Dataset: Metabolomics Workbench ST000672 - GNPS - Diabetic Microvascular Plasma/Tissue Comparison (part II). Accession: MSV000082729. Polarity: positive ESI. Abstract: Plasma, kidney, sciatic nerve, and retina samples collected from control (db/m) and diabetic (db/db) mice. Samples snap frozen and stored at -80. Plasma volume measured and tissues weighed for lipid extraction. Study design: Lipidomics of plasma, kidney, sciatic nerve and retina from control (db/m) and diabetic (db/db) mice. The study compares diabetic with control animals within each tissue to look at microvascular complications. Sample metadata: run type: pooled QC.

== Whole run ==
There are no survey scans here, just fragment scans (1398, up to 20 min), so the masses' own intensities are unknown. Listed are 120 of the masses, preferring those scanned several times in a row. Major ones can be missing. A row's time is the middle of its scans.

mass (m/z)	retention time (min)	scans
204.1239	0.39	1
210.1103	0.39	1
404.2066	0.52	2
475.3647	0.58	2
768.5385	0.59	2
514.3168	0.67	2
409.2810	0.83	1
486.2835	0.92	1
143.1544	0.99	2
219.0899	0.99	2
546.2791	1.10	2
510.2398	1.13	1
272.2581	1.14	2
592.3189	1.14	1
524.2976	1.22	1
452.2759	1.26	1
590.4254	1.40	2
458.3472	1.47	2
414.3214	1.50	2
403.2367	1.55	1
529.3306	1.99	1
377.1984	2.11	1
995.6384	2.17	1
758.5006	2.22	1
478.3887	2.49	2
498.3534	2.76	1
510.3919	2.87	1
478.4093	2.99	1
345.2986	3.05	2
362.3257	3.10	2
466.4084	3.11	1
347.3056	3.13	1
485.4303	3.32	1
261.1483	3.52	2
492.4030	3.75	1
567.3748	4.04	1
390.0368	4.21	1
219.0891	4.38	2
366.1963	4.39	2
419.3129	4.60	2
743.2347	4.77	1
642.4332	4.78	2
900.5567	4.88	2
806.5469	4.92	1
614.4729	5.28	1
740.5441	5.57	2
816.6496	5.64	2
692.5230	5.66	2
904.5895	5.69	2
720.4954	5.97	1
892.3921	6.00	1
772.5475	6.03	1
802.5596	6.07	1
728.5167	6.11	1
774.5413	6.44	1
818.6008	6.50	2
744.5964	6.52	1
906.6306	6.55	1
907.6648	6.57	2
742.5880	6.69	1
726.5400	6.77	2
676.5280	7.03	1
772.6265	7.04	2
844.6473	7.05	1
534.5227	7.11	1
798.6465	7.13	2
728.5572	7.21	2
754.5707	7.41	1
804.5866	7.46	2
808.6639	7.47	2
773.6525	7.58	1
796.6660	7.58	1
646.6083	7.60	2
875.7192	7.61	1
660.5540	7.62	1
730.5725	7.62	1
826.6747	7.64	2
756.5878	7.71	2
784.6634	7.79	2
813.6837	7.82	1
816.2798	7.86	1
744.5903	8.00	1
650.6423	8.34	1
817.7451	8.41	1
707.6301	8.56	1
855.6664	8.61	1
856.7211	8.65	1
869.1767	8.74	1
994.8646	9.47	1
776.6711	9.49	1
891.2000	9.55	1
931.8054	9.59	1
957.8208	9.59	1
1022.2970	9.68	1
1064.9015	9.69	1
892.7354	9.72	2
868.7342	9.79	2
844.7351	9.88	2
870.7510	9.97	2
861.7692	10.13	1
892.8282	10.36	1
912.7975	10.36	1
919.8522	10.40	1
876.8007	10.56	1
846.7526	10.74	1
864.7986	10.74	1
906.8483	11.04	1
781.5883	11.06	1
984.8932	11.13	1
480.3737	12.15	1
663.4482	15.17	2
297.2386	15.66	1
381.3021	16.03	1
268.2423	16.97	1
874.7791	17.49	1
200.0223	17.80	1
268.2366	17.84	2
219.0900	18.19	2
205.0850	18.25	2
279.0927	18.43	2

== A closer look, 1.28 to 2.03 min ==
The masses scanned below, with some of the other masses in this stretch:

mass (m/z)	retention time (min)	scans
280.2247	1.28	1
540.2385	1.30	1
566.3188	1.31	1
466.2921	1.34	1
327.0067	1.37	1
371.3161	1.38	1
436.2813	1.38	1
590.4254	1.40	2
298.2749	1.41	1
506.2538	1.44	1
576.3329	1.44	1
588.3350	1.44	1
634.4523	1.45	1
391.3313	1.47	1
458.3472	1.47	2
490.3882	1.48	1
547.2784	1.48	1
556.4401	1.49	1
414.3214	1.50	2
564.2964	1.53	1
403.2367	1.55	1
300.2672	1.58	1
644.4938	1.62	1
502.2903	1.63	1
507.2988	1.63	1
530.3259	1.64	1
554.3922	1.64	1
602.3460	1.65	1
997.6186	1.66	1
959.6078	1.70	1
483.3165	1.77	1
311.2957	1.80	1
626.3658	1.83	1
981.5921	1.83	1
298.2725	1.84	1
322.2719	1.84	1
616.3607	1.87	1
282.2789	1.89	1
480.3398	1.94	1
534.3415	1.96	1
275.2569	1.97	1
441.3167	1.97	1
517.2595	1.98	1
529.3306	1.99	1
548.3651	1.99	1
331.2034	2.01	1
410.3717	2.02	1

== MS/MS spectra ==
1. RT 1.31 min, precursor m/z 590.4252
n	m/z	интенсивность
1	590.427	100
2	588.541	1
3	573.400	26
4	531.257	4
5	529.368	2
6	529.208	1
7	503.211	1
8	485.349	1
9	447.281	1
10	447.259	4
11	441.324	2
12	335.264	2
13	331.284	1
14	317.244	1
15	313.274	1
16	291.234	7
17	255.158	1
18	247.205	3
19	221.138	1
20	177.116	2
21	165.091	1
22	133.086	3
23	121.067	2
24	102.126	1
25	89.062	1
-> Tentatively CCCCCCCCCc1ccc(OCCOCCOCCOCCOCCOCCOCCOCCO)cc1 or a related isomer (C31H56O9, [M+NH4]+). Estimated probability 0.52.
Assigned peaks:
  165.091 C10H13O2+
  247.205 C17H27O+
  291.234 C19H31O2+
  441.324 C25H45O6+
  447.259 C22H39O9+
  573.400 C31H57O9+ (NH3 lost)
  590.427 precursor
Structure candidates for C31H56O9 [M+NH4]+, most likely first:
  CCCCCCCCCc1ccc(OCCOCCOCCOCCOCCOCCOCCOCCO)cc1: 0.43
  CCCCCCC(C)(C)c1ccc(OCCOCCOCCOCCOCCOCCOCCOCCO)cc1: 0.11
  CCCCC(CCCC)c1ccc(OCCOCCOCCOCCOCCOCCOCCOCCO)cc1: 0.04
  CCC(C)CCC(CC)c1ccc(OCCOCCOCCOCCOCCOCCOCCOCCO)cc1: 0.04
  none of these: 0.38

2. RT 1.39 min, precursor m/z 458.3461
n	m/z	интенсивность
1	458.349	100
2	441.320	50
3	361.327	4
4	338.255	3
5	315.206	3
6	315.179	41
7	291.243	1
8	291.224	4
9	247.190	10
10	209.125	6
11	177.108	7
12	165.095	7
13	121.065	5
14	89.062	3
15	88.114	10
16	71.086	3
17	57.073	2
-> C25H48NO6+; most likely C25H44O6 as [M+NH4]+. No structure assigned. Estimated probability 0.92. Likely class: Benzene and substituted derivatives. A better scan would help confirm this.
Assigned peaks:
  71.086 C5H11+
  121.065 C8H9O+
  247.190 C13H27O4+
  315.179 C16H27O6+
  338.255 C16H36NO6+
  441.320 C25H45O6+ (NH3 lost)
  458.349 precursor
Structure candidates for C25H44O6 [M+NH4]+, most likely first:
  CCCCCCC(C)(C)c1ccc(OCCOCCOCCOCCOCCO)cc1: 0.45
  CCCCCCCCCc1ccc(OCCOCCOCCOCCOCCO)cc1: 0.05
  CCC(C)CCC(CC)c1ccc(OCCOCCOCCOCCOCCO)cc1: 0.03
  CCCCCC(C)(CC)c1ccc(OCCOCCOCCOCCOCCO)cc1: 0.03
  none of these: 0.44

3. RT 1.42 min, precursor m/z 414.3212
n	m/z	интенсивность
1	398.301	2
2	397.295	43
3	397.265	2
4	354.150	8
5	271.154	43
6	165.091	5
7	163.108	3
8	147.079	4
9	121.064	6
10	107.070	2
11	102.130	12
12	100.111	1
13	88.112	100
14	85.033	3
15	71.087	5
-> The ion is C23H44NO5+. Estimated probability 0.99.
Assigned peaks:
  71.087 C5H11+
  121.064 C8H9O+
  165.091 C10H13O2+
  271.154 C14H23O5+
  397.295 C23H41O5+ (NH3 lost)

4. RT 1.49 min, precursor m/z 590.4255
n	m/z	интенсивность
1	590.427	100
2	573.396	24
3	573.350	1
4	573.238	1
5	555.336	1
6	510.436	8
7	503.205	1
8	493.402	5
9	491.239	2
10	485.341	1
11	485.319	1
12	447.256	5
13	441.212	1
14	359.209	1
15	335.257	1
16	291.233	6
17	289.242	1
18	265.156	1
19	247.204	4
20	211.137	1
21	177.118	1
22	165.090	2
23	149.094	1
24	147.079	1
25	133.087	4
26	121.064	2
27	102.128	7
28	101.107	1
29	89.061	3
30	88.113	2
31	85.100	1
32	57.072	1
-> The ion is C31H60NO9+. Estimated probability 0.96.
Assigned peaks:
  121.064 C8H9O+
  165.090 C10H13O2+
  247.204 C17H27O+
  291.233 C19H31O2+
  447.256 C22H39O9+
  573.396 C31H57O9+ (NH3 lost)
  590.427 precursor

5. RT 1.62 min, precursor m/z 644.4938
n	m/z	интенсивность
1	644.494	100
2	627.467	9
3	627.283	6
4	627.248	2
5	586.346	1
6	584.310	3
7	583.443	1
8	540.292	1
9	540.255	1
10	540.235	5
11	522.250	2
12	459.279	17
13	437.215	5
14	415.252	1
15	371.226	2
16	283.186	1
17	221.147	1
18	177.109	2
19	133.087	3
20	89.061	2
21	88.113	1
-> C32H70NO11+; most likely C32H66O11 as [M+NH4]+. No structure assigned. A better scan would help confirm this. Estimated probability 0.83.
Assigned peaks:
  89.061 C4H9O2+
  133.087 C6H13O3+
  371.226 C16H35O9+
  415.252 C18H39O10+
  459.279 C20H43O11+
  583.443 C30H63O10+ (C2H7NO lost)
  627.467 C32H67O11+ (NH3 lost)
  644.494 precursor
Structure candidates for C32H66O11 [M+NH4]+, most likely first:
  CCCCCCCCCCCCOCCOCCOCCOCCOCCOCCOCCOCCOCCOCCO: 0.28
  none of these: 0.72

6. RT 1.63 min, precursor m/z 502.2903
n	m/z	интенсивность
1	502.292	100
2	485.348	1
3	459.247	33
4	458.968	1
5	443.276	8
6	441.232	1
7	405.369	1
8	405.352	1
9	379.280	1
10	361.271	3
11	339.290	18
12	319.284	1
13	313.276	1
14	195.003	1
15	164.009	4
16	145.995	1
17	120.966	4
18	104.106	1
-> C23H46NO7P, [M+Na]+: LPE 18:1 or an isomer (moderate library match). The chain is known only by its carbons and double bonds.
Assigned peaks:
  164.009 C2H8NNaO4P+
  195.003 C3H9NaO6P+
  361.271 C21H38NaO3+
  379.280 C21H40NaO4+
  459.247 C21H41NaO7P+ (C2H5N lost)
  502.292 precursor

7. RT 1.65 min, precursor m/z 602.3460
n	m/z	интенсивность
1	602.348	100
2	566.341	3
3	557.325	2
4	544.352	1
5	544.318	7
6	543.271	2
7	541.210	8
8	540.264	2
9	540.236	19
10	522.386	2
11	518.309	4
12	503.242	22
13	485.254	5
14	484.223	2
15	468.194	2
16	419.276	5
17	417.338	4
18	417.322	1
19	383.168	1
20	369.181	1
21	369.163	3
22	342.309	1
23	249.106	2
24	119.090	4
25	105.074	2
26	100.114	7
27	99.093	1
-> Tentative composition C28H54NNaO9P+. A better scan would help confirm this.

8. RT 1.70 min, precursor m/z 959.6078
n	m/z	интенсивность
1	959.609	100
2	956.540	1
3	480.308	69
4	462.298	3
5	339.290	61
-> Appears at about the same time as scan 6, and together they fit one molecule, C23H46NO7P, as [M+Na]+ there and [2M+H]+ here. That would make the ion C46H93N2O14P2+.

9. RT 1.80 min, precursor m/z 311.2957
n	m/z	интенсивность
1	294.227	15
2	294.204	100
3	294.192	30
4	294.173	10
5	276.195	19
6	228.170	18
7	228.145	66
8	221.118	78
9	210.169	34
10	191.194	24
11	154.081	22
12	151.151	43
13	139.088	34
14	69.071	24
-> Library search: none. No confident formula. Small ions: 69.071 C5H9+.

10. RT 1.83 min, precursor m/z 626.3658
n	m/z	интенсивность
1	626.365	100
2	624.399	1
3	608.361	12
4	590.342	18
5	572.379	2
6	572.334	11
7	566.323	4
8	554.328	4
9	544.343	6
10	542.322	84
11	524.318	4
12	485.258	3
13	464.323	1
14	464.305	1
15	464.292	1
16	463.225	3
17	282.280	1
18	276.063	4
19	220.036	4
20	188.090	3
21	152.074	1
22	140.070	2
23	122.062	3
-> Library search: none. No confident formula. Precursor loses H2O to 608.361, 3 H2O to 572.334.

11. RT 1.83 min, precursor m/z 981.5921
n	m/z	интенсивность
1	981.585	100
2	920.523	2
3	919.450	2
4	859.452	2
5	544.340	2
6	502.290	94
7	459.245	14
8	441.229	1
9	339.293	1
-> Tentative composition C46H92N2NaO14P2+. This ion alone may not settle the call. Estimated probability 0.52.

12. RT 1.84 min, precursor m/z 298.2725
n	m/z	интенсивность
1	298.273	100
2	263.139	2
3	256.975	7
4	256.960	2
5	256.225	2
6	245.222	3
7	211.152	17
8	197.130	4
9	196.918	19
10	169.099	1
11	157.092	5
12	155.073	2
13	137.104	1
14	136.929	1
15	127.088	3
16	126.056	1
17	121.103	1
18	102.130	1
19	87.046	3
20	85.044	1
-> Tentative composition C18H36NO2+. A better scan would help confirm this.

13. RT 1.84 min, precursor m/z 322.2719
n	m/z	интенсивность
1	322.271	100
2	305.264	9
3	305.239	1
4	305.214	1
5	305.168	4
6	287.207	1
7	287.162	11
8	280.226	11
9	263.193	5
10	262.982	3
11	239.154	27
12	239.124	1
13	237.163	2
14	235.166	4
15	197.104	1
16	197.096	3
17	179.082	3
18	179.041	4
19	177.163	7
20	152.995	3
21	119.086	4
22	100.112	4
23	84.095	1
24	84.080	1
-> The ion is C20H36NO2+. A better scan would help confirm this.

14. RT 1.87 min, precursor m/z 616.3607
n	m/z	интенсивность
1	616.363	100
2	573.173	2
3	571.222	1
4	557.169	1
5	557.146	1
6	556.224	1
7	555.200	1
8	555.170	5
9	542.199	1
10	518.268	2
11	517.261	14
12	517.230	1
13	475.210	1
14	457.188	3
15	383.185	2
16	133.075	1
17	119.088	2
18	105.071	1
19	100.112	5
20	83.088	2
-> Tentative composition C29H56NNaO9P+. A better scan would help confirm this.

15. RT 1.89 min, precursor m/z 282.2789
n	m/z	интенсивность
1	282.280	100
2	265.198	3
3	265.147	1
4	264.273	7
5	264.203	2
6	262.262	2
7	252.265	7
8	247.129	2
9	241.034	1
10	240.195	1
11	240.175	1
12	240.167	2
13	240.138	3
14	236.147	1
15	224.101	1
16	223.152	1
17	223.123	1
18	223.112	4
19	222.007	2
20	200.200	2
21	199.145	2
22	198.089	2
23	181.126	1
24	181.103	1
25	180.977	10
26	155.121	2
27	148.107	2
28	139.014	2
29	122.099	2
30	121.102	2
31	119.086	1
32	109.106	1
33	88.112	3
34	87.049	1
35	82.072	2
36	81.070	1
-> Tentative composition C18H36NO+.

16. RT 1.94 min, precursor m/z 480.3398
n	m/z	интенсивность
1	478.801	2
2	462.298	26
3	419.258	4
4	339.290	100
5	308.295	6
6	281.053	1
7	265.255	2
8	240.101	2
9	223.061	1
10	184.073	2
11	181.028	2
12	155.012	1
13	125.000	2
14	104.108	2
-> Reads as siloxane background ion. A better scan would help confirm this. Estimated probability 0.93.

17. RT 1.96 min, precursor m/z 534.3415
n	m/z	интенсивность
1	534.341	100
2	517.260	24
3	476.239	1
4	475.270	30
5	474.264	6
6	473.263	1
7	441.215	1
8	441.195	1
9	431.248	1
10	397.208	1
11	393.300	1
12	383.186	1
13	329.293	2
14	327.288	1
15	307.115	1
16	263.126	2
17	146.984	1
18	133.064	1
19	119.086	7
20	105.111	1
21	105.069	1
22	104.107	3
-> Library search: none. No confident formula. Precursor loses C3H9N to 475.270. Small ions: 119.086 C9H11+, 104.107 C5H14NO+.

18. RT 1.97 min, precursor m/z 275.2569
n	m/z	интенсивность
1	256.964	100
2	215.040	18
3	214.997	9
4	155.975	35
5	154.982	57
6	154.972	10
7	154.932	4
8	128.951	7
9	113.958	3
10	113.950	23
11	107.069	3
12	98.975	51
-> Tentative composition C16H35O3+. This ion alone may not settle the call. Much of the strong signal is not assigned to this ion.

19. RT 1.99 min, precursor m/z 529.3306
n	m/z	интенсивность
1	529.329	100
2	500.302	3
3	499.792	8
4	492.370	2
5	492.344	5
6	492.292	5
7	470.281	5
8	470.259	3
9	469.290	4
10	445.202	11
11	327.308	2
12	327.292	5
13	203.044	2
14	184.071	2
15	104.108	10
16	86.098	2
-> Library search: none. No confident formula. Precursor loses C3H9N to 470.259. Small ions: 104.108 C5H14NO+, 86.098 C5H12N+.

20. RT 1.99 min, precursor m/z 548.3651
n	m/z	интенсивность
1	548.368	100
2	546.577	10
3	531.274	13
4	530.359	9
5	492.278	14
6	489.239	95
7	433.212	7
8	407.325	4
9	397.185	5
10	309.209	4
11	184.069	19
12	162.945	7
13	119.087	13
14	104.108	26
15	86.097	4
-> Tentative composition C28H55NO7P+. A better scan would help confirm this.

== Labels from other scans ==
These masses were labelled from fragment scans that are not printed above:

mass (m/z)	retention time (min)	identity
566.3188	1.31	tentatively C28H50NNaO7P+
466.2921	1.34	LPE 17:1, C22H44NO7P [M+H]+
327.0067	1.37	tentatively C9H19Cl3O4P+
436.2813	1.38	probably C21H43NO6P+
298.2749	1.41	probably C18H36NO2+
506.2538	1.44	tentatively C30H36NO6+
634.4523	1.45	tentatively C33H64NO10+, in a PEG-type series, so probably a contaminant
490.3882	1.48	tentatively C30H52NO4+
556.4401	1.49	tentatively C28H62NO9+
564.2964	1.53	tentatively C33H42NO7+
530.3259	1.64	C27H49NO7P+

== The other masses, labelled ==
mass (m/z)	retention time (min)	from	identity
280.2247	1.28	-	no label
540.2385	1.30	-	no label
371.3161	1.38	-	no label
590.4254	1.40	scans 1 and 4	tentatively CCCCCCCCCc1ccc(OCCOCCOCCOCCOCCOCCOCCOCCO)cc1 or an isomer, C31H56O9 [M+NH4]+, usually a lab contaminant
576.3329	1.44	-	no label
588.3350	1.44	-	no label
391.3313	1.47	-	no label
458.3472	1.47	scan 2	probably C25H44O6 [M+NH4]+, in a PEG-type series, so probably a contaminant
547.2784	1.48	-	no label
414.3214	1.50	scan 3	C23H44NO5+, in a PEG-type series, so probably a contaminant
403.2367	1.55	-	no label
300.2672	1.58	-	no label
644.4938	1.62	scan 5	probably C32H66O11 [M+NH4]+
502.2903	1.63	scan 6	tentatively LPE 18:1 or an isomer, C23H46NO7P [M+Na]+
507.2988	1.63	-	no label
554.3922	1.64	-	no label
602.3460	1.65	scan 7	tentatively C28H54NNaO9P+
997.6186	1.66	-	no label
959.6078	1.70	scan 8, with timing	probably [2M+H]+ of the molecule that gives 502.2903 (tentatively LPE 18:1 or an isomer)
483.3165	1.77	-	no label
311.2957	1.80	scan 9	no label
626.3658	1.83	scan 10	no label
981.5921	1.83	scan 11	tentatively C46H92N2NaO14P2+
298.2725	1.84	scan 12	tentatively C18H36NO2+
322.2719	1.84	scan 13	probably C20H36NO2+
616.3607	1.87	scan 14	tentatively C29H56NNaO9P+
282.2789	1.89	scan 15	tentatively C18H36NO+
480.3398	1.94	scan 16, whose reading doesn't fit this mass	no label
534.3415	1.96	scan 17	no label
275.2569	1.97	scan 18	tentatively C16H35O3+ (the spectrum may be mixed)
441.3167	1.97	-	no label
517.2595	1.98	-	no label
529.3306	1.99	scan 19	no label
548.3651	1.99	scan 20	tentatively C28H55NO7P+
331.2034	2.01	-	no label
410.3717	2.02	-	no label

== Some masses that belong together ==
- At 1.63 min, 2 masses probably come from one molecule, tentatively LPE 18:1 or an isomer (C23H46NO7P): 502.2903 [M+Na]+ and 959.6078 [2M+H]+.